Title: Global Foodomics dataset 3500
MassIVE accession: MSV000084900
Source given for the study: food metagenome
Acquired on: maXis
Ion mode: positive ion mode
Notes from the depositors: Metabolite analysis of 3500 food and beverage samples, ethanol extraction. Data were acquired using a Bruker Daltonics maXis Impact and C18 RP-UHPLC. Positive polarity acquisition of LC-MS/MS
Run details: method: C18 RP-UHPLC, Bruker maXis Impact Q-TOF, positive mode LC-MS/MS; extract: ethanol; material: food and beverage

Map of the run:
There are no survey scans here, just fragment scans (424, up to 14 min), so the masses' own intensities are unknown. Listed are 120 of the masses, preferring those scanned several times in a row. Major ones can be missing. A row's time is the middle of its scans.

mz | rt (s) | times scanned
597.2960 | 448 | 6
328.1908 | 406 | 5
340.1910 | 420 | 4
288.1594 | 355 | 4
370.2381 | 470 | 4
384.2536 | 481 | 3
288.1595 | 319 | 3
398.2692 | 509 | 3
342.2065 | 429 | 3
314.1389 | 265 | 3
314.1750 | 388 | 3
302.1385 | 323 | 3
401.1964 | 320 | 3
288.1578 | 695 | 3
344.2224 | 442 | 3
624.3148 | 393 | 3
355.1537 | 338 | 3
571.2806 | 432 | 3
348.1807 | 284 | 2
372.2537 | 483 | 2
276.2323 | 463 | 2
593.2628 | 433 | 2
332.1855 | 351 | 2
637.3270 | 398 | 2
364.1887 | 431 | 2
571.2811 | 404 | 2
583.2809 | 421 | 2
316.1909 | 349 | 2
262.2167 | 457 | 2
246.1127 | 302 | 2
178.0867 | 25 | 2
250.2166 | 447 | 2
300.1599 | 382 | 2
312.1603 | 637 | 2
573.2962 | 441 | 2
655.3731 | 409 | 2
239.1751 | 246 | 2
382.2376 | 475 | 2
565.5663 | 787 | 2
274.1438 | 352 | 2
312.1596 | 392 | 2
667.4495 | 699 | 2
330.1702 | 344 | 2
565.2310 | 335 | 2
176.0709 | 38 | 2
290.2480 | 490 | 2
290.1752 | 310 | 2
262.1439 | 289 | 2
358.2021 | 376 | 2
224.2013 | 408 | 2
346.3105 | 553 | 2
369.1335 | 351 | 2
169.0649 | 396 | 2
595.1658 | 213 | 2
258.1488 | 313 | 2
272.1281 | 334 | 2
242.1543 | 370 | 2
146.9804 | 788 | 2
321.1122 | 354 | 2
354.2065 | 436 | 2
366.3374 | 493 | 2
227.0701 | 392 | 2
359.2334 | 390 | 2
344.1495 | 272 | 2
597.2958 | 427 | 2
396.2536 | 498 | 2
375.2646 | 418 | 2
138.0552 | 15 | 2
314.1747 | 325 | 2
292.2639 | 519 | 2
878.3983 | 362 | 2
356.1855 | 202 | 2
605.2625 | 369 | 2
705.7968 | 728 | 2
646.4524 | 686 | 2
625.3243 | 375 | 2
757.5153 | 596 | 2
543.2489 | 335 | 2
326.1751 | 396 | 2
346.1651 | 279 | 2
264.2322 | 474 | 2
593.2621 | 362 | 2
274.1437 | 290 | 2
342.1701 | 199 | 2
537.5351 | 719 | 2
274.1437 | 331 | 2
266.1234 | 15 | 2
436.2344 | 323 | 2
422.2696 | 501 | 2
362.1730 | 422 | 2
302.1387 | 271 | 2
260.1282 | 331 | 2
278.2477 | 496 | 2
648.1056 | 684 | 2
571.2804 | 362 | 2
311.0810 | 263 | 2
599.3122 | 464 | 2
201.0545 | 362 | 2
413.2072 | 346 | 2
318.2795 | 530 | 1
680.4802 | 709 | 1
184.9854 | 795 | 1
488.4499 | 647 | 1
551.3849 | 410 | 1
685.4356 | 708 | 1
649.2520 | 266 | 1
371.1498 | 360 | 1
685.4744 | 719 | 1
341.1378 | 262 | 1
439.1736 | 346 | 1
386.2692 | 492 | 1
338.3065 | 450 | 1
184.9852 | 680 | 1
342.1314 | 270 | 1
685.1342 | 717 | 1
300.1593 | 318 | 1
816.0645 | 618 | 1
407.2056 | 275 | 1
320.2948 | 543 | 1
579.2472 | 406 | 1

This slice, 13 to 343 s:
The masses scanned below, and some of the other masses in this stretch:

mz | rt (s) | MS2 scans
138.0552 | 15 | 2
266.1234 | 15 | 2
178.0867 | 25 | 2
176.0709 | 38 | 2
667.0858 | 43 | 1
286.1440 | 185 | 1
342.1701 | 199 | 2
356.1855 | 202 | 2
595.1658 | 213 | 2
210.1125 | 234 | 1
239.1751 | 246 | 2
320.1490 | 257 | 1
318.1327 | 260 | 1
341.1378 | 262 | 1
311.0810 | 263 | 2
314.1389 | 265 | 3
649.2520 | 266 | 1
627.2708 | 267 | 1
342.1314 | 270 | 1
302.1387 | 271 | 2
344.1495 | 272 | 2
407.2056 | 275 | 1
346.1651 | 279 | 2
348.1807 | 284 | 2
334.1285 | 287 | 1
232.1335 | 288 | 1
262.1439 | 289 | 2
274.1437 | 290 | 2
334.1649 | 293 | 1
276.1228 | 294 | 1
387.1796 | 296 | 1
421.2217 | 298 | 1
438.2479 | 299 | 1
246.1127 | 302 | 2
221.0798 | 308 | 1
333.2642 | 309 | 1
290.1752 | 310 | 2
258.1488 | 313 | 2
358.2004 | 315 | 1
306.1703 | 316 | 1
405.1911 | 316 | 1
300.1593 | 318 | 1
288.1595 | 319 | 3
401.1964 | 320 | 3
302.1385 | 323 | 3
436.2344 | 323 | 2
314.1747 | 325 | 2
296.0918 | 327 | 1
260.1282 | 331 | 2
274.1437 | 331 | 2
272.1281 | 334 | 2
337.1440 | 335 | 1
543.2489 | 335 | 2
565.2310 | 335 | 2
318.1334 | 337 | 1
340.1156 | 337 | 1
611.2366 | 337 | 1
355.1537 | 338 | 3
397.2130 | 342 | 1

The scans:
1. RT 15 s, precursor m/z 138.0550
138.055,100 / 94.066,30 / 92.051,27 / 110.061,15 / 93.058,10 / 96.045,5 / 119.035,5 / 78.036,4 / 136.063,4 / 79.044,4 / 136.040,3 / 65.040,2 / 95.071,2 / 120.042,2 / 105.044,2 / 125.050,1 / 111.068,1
Composition C7H8NO2+; not identified further. A better scan would help confirm this. (p = 0.98).
Assigned peaks: 138.055 precursor | 110.061 C6H8NO+ (CO lost) | 96.045 C5H6NO+ (C2H2O lost) | 94.066 C6H8N+ (CO2 lost) | 93.058 C6H7N+•

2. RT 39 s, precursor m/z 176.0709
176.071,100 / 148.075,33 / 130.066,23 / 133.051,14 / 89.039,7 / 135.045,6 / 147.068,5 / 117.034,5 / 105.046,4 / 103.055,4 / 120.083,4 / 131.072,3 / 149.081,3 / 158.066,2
Ion formula probably C10H10NO2+. Another ion of the same compound would help confirm this. (p = 0.73).
Assigned peaks: 176.071 precursor | 148.075 C9H10NO+ (CO lost) | 147.068 C9H9NO+• | 130.066 C9H8N+ (CH2O2 lost) | 117.034 C8H5O+ (C2H5NO lost) | 103.055 C8H7+ (C2H3NO2 lost) | 89.039 C7H5+ (C3H5NO2 lost)

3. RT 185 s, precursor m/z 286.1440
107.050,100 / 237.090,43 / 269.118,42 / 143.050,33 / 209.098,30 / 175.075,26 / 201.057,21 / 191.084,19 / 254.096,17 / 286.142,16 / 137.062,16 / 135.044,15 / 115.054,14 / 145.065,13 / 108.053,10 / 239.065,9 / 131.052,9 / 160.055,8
Ion formula probably C17H20NO3+. This spectrum alone may not be enough to confirm it. (p = 0.72).
Assigned peaks: 286.142 precursor | 269.118 C17H17O3+ (NH3 lost) | 175.075 C11H11O2+ | 145.065 C10H9O+ | 143.050 C10H7O+ | 115.054 C9H7+ | 107.050 C7H7O+

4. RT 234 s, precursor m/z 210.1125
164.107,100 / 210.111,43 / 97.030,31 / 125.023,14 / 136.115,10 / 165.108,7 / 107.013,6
Likely formula C11H15NO3 ([M+H]+, ion C11H16NO3+). (p = 0.89).
Assigned peaks: 210.111 precursor | 164.107 C10H14NO+ (CH2O2 lost) | 125.023 C6H5O3+ (C5H11N lost)
Ranked candidates for C11H15NO3 [M+H]+: 19% 2-(furan-2-yl)-2-piperidin-1-ylacetic acid, O=C(O)C(c1ccco1)N1CCCCC1 | 81% not listed

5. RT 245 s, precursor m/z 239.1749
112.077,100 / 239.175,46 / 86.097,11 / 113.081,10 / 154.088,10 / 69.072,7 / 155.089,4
[M+H]+ of C13H22N2O2; best candidate, uncertain: 1,3-di(piperidin-1-yl)propane-1,3-dione, O=C(CC(=O)N1CCCCC1)N1CCCCC1. (p = 0.51).
Assigned peaks: 239.175 precursor | 112.077 C6H10NO+ | 86.097 C5H12N+
Ranked candidates for C13H22N2O2 [M+H]+: 51% 1,3-di(piperidin-1-yl)propane-1,3-dione, O=C(CC(=O)N1CCCCC1)N1CCCCC1 | 49% not listed

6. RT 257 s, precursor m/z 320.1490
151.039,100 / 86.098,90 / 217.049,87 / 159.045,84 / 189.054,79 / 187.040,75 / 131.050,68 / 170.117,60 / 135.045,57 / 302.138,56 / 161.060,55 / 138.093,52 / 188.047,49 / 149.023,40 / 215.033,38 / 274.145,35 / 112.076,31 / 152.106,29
[M+H]+ of C17H21NO5; best candidate, uncertain: O=C(C=CC(O)C(O)c1ccc2c(c1)OCO2)N1CCCCC1. (p = 0.56). Class: Benzodioxoles.
Assigned peaks: 274.145 C16H20NO3+ (CH2O2 lost) | 217.049 C12H9O4+ | 189.054 C11H9O3+ | 188.047 C11H8O3+• | 187.040 C11H7O3+ | 161.060 C10H9O2+ | 159.045 C10H7O2+ | 151.039 C8H7O3+ | 138.093 C8H12NO+ | 131.050 C9H7O+ | 112.076 C6H10NO+
Ranked candidates for C17H21NO5 [M+H]+: 56% O=C(C=CC(O)C(O)c1ccc2c(c1)OCO2)N1CCCCC1 | 8% O=C(C(O)C(O)C=Cc1ccc2c(c1)OCO2)N1CCCCC1 | 36% not listed

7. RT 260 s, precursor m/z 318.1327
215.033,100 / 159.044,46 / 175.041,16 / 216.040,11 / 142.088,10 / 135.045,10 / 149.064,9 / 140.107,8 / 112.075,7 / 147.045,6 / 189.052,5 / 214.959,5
Ion formula probably C17H20NO5+.

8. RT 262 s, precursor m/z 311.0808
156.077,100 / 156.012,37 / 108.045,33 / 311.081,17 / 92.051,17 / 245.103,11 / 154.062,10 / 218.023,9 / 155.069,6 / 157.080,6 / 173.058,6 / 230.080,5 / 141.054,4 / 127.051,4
Likely Sulfadimethoxine, COc1cc(NS(=O)(=O)c2ccc(N)cc2)nc(OC)n1 (C12H14N4O4S, [M+H]+). (p = 0.79).
Assigned peaks: 311.081 precursor | 245.103 C12H13N4O2+ (H2O2S lost) | 218.023 C6H8N3O4S+ (C6H7N lost) | 156.077 C6H10N3O2+ | 156.012 C6H6NO2S+ | 154.062 C6H8N3O2+ | 127.051 C5H7N2O2+ | 108.045 C6H6NO+
Ranked candidates for C12H14N4O4S [M+H]+: 79% Sulfadimethoxine, COc1cc(NS(=O)(=O)c2ccc(N)cc2)nc(OC)n1 | 9% sulphamoprine, COc1cc(OC)nc(NS(=O)(=O)c2ccc(N)cc2)n1 | 5% Sulfadoxine, COc1ncnc(NS(=O)(=O)c2ccc(N)cc2)c1OC | 7% not listed

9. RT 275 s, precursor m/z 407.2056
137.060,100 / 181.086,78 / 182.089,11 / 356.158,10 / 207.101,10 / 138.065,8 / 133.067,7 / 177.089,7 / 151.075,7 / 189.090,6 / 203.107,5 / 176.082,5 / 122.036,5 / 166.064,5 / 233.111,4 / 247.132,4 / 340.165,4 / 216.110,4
Ion formula probably C22H31O7+. A better scan would help confirm this. (p = 0.71).
Assigned peaks: 203.107 C13H15O2+ | 181.086 C10H13O3+ | 151.075 C9H11O2+ | 137.060 C8H9O2+
Ranked candidates for C22H30O7 [M+H]+: 40% COc1cc(CCC(O)CC(O)CCc2cc(OC)c(O)c(OC)c2)ccc1O | 60% not listed

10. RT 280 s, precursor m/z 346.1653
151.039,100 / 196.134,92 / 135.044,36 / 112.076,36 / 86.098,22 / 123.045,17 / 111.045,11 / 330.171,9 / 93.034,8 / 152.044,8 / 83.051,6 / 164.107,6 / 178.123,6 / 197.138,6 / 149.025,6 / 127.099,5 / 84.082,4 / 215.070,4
Likely formula C19H23NO5 ([M+H]+, ion C19H24NO5+). (p = 0.88).
Assigned peaks: 196.134 C11H18NO2+ | 178.123 C11H16NO+ | 164.107 C10H14NO+ | 151.039 C8H7O3+ | 149.025 C8H5O3+ | 123.045 C7H7O2+ | 112.076 C6H10NO+ | 111.045 C6H7O2+ | 93.034 C6H5O+
Ranked candidates for C19H23NO5 [M+H]+: 17% O=C(C=CC=CC(O)C(O)c1ccc2c(c1)OCO2)N1CCCCC1 (in silico) | 83% not listed

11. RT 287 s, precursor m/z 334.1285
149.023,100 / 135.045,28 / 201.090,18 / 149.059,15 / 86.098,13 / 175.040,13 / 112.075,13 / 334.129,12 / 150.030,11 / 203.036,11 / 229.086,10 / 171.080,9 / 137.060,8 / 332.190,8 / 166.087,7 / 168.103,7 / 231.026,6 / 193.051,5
Ion formula probably C17H20NO6+. (p = 0.82).
Assigned peaks: 334.129 precursor | 229.086 C14H13O3+ | 175.040 C10H7O3+ | 171.080 C12H11O+ | 168.103 C9H14NO2+ | 166.087 C9H12NO2+ | 149.023 C8H5O3+ | 137.060 C8H9O2+ | 112.075 C6H10NO+
Ranked candidates for C17H16O6 [M+NH4]+: 11% 1,3-benzodioxol-5-yl-(3,4,5-trimethoxyphenyl)methanone, COc1cc(C(=O)c2ccc3c(c2)OCO3)cc(OC)c1OC | 89% not listed

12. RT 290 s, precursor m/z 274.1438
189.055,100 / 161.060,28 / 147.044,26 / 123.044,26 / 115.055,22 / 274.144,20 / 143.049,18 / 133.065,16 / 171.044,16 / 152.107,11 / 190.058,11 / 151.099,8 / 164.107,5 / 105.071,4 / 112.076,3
[M+H]+ of C16H19NO3; best candidate, uncertain: O=C(C=CC=Cc1ccc(O)c(O)c1)N1CCCCC1. (p = 0.65).
Assigned peaks: 274.144 precursor | 189.055 C11H9O3+ (C5H11N lost) | 171.044 C11H7O2+ | 164.107 C10H14NO+ | 161.060 C10H9O2+ | 152.107 C9H14NO+ | 147.044 C9H7O2+ | 143.049 C10H7O+ | 133.065 C9H9O+ | 123.044 C7H7O2+ | 115.055 C9H7+ | 105.071 C8H9+
Ranked candidates for C16H19NO3 [M+H]+: 65% O=C(C=CC=Cc1ccc(O)c(O)c1)N1CCCCC1 | 3% O=C(C=CC=Cc1cccc(O)c1O)N1CCCCC1 (in silico) | 32% not listed

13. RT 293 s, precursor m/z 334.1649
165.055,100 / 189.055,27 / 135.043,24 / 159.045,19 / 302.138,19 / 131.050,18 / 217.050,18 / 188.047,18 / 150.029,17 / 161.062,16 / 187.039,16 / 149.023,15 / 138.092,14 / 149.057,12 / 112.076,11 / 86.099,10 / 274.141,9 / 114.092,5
[M+H]+ of C18H23NO5; best candidate, uncertain: COC(c1ccc2c(c1)OCO2)C(O)C=CC(=O)N1CCCCC1. (p = 0.56).
Assigned peaks: 217.050 C12H9O4+ | 189.055 C11H9O3+ | 188.047 C11H8O3+• | 187.039 C11H7O3+ | 165.055 C9H9O3+ | 159.045 C10H7O2+ | 149.023 C8H5O3+ | 138.092 C8H12NO+ | 131.050 C9H7O+ | 114.092 C6H12NO+ | 112.076 C6H10NO+
Ranked candidates for C18H23NO5 [M+H]+: 56% COC(c1ccc2c(c1)OCO2)C(O)C=CC(=O)N1CCCCC1 | 44% not listed

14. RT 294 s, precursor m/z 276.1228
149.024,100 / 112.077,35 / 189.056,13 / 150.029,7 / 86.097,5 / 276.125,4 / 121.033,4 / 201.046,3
Ion formula probably C15H18NO4+. (p = 0.71).
Assigned peaks: 276.125 precursor | 149.024 C8H5O3+ | 86.097 C5H12N+

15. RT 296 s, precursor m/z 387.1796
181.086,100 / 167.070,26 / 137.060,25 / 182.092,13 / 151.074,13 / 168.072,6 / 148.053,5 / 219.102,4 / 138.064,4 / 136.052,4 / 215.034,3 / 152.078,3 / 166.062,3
Likely formula C22H26O6 ([M+H]+, ion C22H27O6+). (p = 0.78).
Assigned peaks: 219.102 C13H15O3+ | 181.086 C10H13O3+ | 167.070 C9H11O3+ | 137.060 C8H9O2+

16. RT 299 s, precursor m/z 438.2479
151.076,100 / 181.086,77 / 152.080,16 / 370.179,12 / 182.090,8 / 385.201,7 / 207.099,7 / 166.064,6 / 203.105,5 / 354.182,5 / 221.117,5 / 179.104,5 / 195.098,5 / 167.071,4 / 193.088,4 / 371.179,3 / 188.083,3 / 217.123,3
[M+NH4]+ of C23H32O7; best candidate, uncertain: COc1ccc(CC(CO)C(CO)Cc2cc(OC)c(OC)c(OC)c2)cc1OC. (p = 0.66).
Assigned peaks: 385.201 C23H29O5+ (2 H2O + NH3 lost) | 370.179 C22H26O5+• | 221.117 C13H17O3+ | 181.086 C10H13O3+ | 151.076 C9H11O2+
Ranked candidates for C23H32O7 [M+NH4]+: 66% COc1ccc(CC(CO)C(CO)Cc2cc(OC)c(OC)c(OC)c2)cc1OC | 34% not listed

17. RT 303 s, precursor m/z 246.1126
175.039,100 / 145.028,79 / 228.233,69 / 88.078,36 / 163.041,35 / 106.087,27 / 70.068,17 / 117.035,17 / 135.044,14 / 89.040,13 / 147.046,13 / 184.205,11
Ion formula probably C14H16NO3+. This spectrum alone may not be enough to confirm it.

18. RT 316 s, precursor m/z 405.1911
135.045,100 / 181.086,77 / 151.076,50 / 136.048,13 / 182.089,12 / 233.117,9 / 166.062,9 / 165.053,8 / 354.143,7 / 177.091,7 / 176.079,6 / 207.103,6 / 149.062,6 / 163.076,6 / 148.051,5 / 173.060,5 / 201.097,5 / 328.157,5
[M+H]+ of C22H28O7; best candidate, uncertain: dihydroclusin, COc1cc(CC(CO)C(CO)Cc2ccc3c(c2)OCO3)cc(OC)c1OC. (p = 0.68).
Assigned peaks: 233.117 C14H17O3+ | 181.086 C10H13O3+ | 177.091 C11H13O2+ | 173.060 C11H9O2+ | 163.076 C10H11O2+ | 151.076 C9H11O2+
Ranked candidates for C22H28O7 [M+H]+: 68% dihydroclusin, COc1cc(CC(CO)C(CO)Cc2ccc3c(c2)OCO3)cc(OC)c1OC | 32% not listed

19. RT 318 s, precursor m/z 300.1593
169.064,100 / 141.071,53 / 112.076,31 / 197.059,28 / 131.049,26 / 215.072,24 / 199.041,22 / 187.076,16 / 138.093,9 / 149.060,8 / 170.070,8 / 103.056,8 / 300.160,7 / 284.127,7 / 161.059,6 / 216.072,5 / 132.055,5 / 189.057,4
Ion formula probably C18H22NO3+. This spectrum alone may not be enough to confirm it. (p = 0.79).
Assigned peaks: 300.160 precursor | 215.072 C13H11O3+ (C5H11N lost) | 187.076 C12H11O2+ | 169.064 C12H9O+ | 149.060 C9H9O2+ | 141.071 C11H9+ | 131.049 C9H7O+ | 112.076 C6H10NO+

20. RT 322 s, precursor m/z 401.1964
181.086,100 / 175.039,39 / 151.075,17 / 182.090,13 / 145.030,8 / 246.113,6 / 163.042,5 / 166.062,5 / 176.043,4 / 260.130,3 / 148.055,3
Likely formula C23H28O6 ([M+H]+, ion C23H29O6+). (p = 0.71).
Assigned peaks: 181.086 C10H13O3+ | 175.039 C10H7O3+ | 151.075 C9H11O2+

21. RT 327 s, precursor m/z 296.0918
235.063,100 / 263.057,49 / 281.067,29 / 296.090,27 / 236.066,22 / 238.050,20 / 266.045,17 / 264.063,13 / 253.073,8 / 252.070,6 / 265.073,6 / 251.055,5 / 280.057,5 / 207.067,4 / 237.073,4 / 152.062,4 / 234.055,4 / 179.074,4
Tentatively Piperolactam D, COc1c(OC)c(O)c2c3c(cc4ccccc42)NC(=O)c13 or a related isomer (C17H13NO4, [M+H]+). (p = 0.60).
Assigned peaks: 296.090 precursor | 266.045 C15H8NO4+ (C2H6 lost) | 263.057 C16H9NO3+• | 238.050 C14H8NO3+ (C3H6O lost) | 235.063 C15H9NO2+• | 234.055 C15H8NO2+ (C2H6O2 lost)

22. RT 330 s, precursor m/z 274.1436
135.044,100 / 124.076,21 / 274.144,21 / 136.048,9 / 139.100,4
Likely Piperamide-C5:1, O=C(C=CCCc1ccc2c(c1)OCO2)N1CCCC1 (C16H19NO3, [M+H]+). (p = 0.71).
Assigned peaks: 274.144 precursor | 124.076 C7H10NO+
Ranked candidates for C16H19NO3 [M+H]+: 71% Piperamide-C5:1, O=C(C=CCCc1ccc2c(c1)OCO2)N1CCCC1 | 29% not listed

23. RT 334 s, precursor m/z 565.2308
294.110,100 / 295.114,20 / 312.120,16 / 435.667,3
Ion formula probably C32H34N2NaO6+. (p = 0.88).
Assigned peaks: 294.110 C16H17NNaO3+

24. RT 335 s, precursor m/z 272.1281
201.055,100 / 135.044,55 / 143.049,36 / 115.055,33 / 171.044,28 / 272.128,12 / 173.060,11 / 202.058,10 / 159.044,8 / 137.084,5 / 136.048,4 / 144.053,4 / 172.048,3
C16H17NO3, seen as [M+H]+. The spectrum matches Piperyline, O=C(C=CC=Cc1ccc2c(c1)OCO2)N1CCCC1 (MSI level 2). Stereochemistry is not determined.
Assigned peaks: 272.128 precursor | 201.055 C12H9O3+ (C4H9N lost) | 173.060 C11H9O2+ (C5H9NO lost) | 171.044 C11H7O2+ | 159.044 C10H7O2+ | 143.049 C10H7O+ | 115.055 C9H7+

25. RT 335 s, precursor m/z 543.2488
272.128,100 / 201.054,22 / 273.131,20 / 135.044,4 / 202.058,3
Comes out with scan 24, and together they fit one molecule, C16H17NO3, as [M+H]+ there and [2M+H]+ here. The ion is then C32H35N2O6+.
Assigned peaks: 272.128 C16H18NO3+ | 201.054 C12H9O3+

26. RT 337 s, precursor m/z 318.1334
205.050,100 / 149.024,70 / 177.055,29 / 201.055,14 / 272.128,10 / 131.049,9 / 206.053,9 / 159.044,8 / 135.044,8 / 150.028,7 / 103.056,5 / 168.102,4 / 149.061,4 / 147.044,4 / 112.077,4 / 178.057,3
[M+H]+ of C17H19NO5; best candidate, uncertain: Piperodione, O=C(CCC(=O)c1ccc2c(c1)OCO2)C(=O)N1CCCCC1. (p = 0.56).
Assigned peaks: 272.128 C16H18NO3+ (CH2O2 lost) | 205.050 C11H9O4+ | 201.055 C12H9O3+ | 177.055 C10H9O3+ | 168.102 C9H14NO2+ | 159.044 C10H7O2+ | 149.024 C8H5O3+ | 147.044 C9H7O2+ | 131.049 C9H7O+
Ranked candidates for C17H19NO5 [M+H]+: 56% Piperodione, O=C(CCC(=O)c1ccc2c(c1)OCO2)C(=O)N1CCCCC1 | 3% CC(C)C(NC(=O)C=CC=Cc1ccc2c(c1)OCO2)C(=O)O | 41% not listed

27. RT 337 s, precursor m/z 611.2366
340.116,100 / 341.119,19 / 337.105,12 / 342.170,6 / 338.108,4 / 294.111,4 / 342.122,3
Ion formula probably C33H36N2NaO8+. Another ion of the same compound would help confirm this. (p = 0.81).
Assigned peaks: 342.170 C20H24NO4+ | 340.116 C17H19NNaO5+ | 337.105 C18H18NaO5+

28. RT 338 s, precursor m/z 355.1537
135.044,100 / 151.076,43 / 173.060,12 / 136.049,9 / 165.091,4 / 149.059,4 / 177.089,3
Composition C21H23O5+; not identified further. (p = 0.99).
Assigned peaks: 173.060 C11H9O2+ | 165.091 C10H13O2+ | 151.076 C9H11O2+
Ranked candidates: 15% COc1ccc(CC2COC=C2Cc2ccc3c(c2)OCO3)cc1OC as [M+H]+ (in silico) | 13% 3,4-dimethoxy-3,4-desmethylenedioxycubebin, COc1ccc(CC2COC(O)C2Cc2ccc3c(c2)OCO3)cc1OC as [M+H-H2O]+ | 6% 9-Hydroxy-3,4-dimethoxy-3',4'-methylenoxy-9,9'-epoxylignan, COc1ccc(CC2C(Cc3ccc4c(c3)OCO4)COC2O)cc1OC as [M+H-H2O]+ | 66% not listed

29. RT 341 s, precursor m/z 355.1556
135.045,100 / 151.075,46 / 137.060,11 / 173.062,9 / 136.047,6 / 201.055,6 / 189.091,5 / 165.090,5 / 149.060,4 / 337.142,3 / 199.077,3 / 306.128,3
Composition C21H23O5+; not identified further. (p = 0.99).
Assigned peaks: 201.055 C12H9O3+ | 189.091 C12H13O2+ | 151.075 C9H11O2+ | 149.060 C9H9O2+ | 137.060 C8H9O2+
Ranked candidates: 15% COc1ccc(CC2COC=C2Cc2ccc3c(c2)OCO3)cc1OC as [M+H]+ (in silico) | 13% 3,4-dimethoxy-3,4-desmethylenedioxycubebin, COc1ccc(CC2COC(O)C2Cc2ccc3c(c2)OCO3)cc1OC as [M+H-H2O]+ | 6% 9-Hydroxy-3,4-dimethoxy-3',4'-methylenoxy-9,9'-epoxylignan, COc1ccc(CC2C(Cc3ccc4c(c3)OCO4)COC2O)cc1OC as [M+H-H2O]+ | 66% not listed

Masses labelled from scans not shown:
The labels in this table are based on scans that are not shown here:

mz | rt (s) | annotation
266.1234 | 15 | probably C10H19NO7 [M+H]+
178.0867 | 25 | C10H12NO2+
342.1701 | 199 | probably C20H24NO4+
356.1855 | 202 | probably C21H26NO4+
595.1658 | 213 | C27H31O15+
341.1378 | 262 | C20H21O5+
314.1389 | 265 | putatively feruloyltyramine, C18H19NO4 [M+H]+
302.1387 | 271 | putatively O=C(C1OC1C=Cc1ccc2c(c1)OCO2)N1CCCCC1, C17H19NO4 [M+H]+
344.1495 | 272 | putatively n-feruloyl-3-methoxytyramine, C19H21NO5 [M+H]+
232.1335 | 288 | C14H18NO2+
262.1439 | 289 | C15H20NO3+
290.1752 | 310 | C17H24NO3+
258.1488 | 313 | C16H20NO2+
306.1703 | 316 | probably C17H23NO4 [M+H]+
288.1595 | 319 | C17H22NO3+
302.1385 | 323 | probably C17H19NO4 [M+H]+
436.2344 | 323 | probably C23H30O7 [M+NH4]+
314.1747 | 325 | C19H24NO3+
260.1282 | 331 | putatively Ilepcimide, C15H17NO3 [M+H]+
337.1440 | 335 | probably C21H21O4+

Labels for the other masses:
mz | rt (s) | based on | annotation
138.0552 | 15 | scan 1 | probably C7H8NO2+
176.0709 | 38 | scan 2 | tentatively C10H10NO2+
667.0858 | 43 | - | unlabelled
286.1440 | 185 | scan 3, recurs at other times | tentatively C17H20NO3+ (perhaps background, or a peak's tail)
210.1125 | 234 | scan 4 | probably C11H15NO3 [M+H]+
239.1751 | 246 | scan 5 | tentatively 1,3-di(piperidin-1-yl)propane-1,3-dione, C13H22N2O2 [M+H]+
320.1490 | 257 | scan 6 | tentatively O=C(C=CC(O)C(O)c1ccc2c(c1)OCO2)N1CCCCC1, C17H21NO5 [M+H]+
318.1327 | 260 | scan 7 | tentatively C17H20NO5+
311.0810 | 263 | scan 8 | likely Sulfadimethoxine, C12H14N4O4S [M+H]+, often an added standard
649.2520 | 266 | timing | probably [2M+Na]+ of the molecule that gives 314.1389 (putatively feruloyltyramine)
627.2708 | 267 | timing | probably [2M+H]+ of the molecule that gives 314.1389 (putatively feruloyltyramine)
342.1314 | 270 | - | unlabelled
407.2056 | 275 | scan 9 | tentatively C22H31O7+
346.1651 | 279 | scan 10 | probably C19H23NO5 [M+H]+
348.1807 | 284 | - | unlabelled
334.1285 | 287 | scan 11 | tentatively C17H20NO6+
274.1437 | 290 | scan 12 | tentatively O=C(C=CC=Cc1ccc(O)c(O)c1)N1CCCCC1, C16H19NO3 [M+H]+
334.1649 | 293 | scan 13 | tentatively COC(c1ccc2c(c1)OCO2)C(O)C=CC(=O)N1CCCCC1, C18H23NO5 [M+H]+
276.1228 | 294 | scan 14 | tentatively C15H18NO4+
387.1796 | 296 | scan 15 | probably C22H26O6 [M+H]+
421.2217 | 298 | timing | probably [M+H]+ of the molecule that gives 438.2479 (C23H32O7)
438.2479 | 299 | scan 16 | tentatively COc1ccc(CC(CO)C(CO)Cc2cc(OC)c(OC)c(OC)c2)cc1OC, C23H32O7 [M+NH4]+
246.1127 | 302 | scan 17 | tentatively C14H16NO3+
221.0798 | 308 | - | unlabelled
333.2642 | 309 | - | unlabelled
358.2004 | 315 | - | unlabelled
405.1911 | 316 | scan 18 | tentatively dihydroclusin, C22H28O7 [M+H]+
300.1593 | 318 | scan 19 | tentatively C18H22NO3+
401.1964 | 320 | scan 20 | probably C23H28O6 [M+H]+
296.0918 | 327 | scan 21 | tentatively Piperolactam D or an isomer, C17H13NO4 [M+H]+
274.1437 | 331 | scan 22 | likely Piperamide-C5:1, C16H19NO3 [M+H]+
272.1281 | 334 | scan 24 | putatively Piperyline, C16H17NO3 [M+H]+
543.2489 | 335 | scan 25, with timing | probably [2M+H]+ of the molecule that gives 272.1281 (putatively Piperyline)
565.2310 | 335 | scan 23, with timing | probably [2M+Na]+ of the molecule that gives 272.1281 (putatively Piperyline)
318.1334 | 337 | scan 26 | tentatively Piperodione, C17H19NO5 [M+H]+
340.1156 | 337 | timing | probably [M+Na]+ of the molecule that gives 318.1334 (tentatively Piperodione)
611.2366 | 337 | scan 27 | tentatively C33H36N2NaO8+
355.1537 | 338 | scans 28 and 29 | C21H23O5+
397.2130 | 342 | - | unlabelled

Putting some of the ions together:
- At 265 s, 3 masses probably come from one molecule, putatively feruloyltyramine (C18H19NO4): 314.1389 [M+H]+, 627.2708 [2M+H]+ and 649.2520 [2M+Na]+.
- At 299 s, 2 masses probably come from one molecule, tentatively COc1ccc(CC(CO)C(CO)Cc2cc(OC)c(OC)c(OC)c2)cc1OC (C23H32O7): 438.2479 [M+NH4]+ and 421.2217 [M+H]+.
- At 334 s, 3 masses probably come from one molecule, putatively Piperyline (C16H17NO3): 272.1281 [M+H]+, 543.2489 [2M+H]+ and 565.2310 [2M+Na]+.
- At 337 s, 2 masses probably come from one molecule, tentatively Piperodione (C17H19NO5): 318.1334 [M+H]+ and 340.1156 [M+Na]+.